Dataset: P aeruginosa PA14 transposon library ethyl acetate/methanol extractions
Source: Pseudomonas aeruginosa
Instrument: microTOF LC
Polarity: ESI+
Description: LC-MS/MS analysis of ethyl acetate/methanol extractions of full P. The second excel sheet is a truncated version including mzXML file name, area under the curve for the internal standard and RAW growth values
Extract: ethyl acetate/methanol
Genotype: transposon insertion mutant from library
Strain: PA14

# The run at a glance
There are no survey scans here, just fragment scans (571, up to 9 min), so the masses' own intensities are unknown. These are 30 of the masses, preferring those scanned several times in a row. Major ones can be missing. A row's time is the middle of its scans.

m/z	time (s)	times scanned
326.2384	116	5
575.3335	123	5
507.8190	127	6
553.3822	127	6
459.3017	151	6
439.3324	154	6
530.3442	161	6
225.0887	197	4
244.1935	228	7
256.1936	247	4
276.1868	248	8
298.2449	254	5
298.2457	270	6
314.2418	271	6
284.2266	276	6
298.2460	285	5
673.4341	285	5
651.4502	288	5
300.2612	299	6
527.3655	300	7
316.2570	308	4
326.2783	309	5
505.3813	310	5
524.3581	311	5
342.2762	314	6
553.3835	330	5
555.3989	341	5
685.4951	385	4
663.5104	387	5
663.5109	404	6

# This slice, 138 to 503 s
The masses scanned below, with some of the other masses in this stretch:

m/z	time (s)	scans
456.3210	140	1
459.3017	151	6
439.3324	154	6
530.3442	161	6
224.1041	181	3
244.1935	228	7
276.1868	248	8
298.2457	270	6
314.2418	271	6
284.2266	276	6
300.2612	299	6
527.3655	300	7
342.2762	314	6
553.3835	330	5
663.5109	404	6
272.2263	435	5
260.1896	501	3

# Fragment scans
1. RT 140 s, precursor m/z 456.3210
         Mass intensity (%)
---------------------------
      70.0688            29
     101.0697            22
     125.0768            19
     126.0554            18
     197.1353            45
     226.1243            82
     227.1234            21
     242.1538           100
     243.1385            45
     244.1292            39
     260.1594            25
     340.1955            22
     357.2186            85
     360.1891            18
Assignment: Ion formula C22H42N5O5+; adduct and structure open. Another ion of the same compound would help confirm this.
Assigned peaks: 340.1955 C15H26N5O4+; 260.1594 C11H22N3O4+; 244.1292 C10H18N3O4+; 243.1385 C16H19O2+; 242.1538 C16H20NO+; 226.1243 C15H16NO+; 126.0554 C6H8NO2+

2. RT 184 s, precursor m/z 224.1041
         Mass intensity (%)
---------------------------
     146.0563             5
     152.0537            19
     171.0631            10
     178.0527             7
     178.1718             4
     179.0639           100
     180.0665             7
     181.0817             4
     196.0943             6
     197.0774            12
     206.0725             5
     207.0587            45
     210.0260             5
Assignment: Best ion formula, uncertain: C13H11N4+. What was isolated is the M+1 isotope of that ion.

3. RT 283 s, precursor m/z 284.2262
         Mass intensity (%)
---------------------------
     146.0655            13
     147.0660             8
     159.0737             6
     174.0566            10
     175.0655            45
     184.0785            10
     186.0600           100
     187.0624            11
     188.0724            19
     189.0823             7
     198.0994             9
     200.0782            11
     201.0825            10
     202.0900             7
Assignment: Reads as calcium adduct ion (CaC15H34NO+).

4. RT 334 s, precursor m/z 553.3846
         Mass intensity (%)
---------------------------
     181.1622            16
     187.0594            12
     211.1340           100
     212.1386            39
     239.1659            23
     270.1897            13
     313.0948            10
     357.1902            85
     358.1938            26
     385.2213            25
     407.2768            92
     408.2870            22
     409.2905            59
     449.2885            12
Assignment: Best ion formula, uncertain: C33H54NaO5+. Another ion of the same compound would help confirm this.
Assigned peaks: 239.1659 C14H23O3+; 211.1340 C12H19O3+

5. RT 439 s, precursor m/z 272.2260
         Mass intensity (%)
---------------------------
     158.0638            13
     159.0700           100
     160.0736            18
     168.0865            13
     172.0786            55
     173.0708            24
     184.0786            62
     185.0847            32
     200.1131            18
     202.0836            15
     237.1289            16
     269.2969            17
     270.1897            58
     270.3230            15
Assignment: Best ion formula, uncertain: C15H30NO3+. This scan alone may not settle the call. Much of the strong signal is not assigned to this ion.

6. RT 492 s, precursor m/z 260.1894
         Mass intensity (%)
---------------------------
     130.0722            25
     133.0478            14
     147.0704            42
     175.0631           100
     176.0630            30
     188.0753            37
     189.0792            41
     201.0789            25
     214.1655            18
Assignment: Reads as calcium adduct ion (CaC12H30NO2+).

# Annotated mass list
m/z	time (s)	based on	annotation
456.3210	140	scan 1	probably C22H42N5O5+
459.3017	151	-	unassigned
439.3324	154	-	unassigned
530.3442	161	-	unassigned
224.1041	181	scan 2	perhaps an isotope peak of C13H11N4+
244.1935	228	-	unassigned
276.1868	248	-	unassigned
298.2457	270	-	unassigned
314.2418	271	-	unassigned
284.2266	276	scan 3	probably a calcium adduct ion
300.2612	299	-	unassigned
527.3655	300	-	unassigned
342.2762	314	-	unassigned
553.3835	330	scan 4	tentatively C33H54NaO5+
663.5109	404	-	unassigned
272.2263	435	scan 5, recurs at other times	tentatively C15H30NO3+ (the spectrum may be mixed) (perhaps background, or a peak's tail)
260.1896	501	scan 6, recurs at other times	probably a calcium adduct ion (perhaps background, or a peak's tail)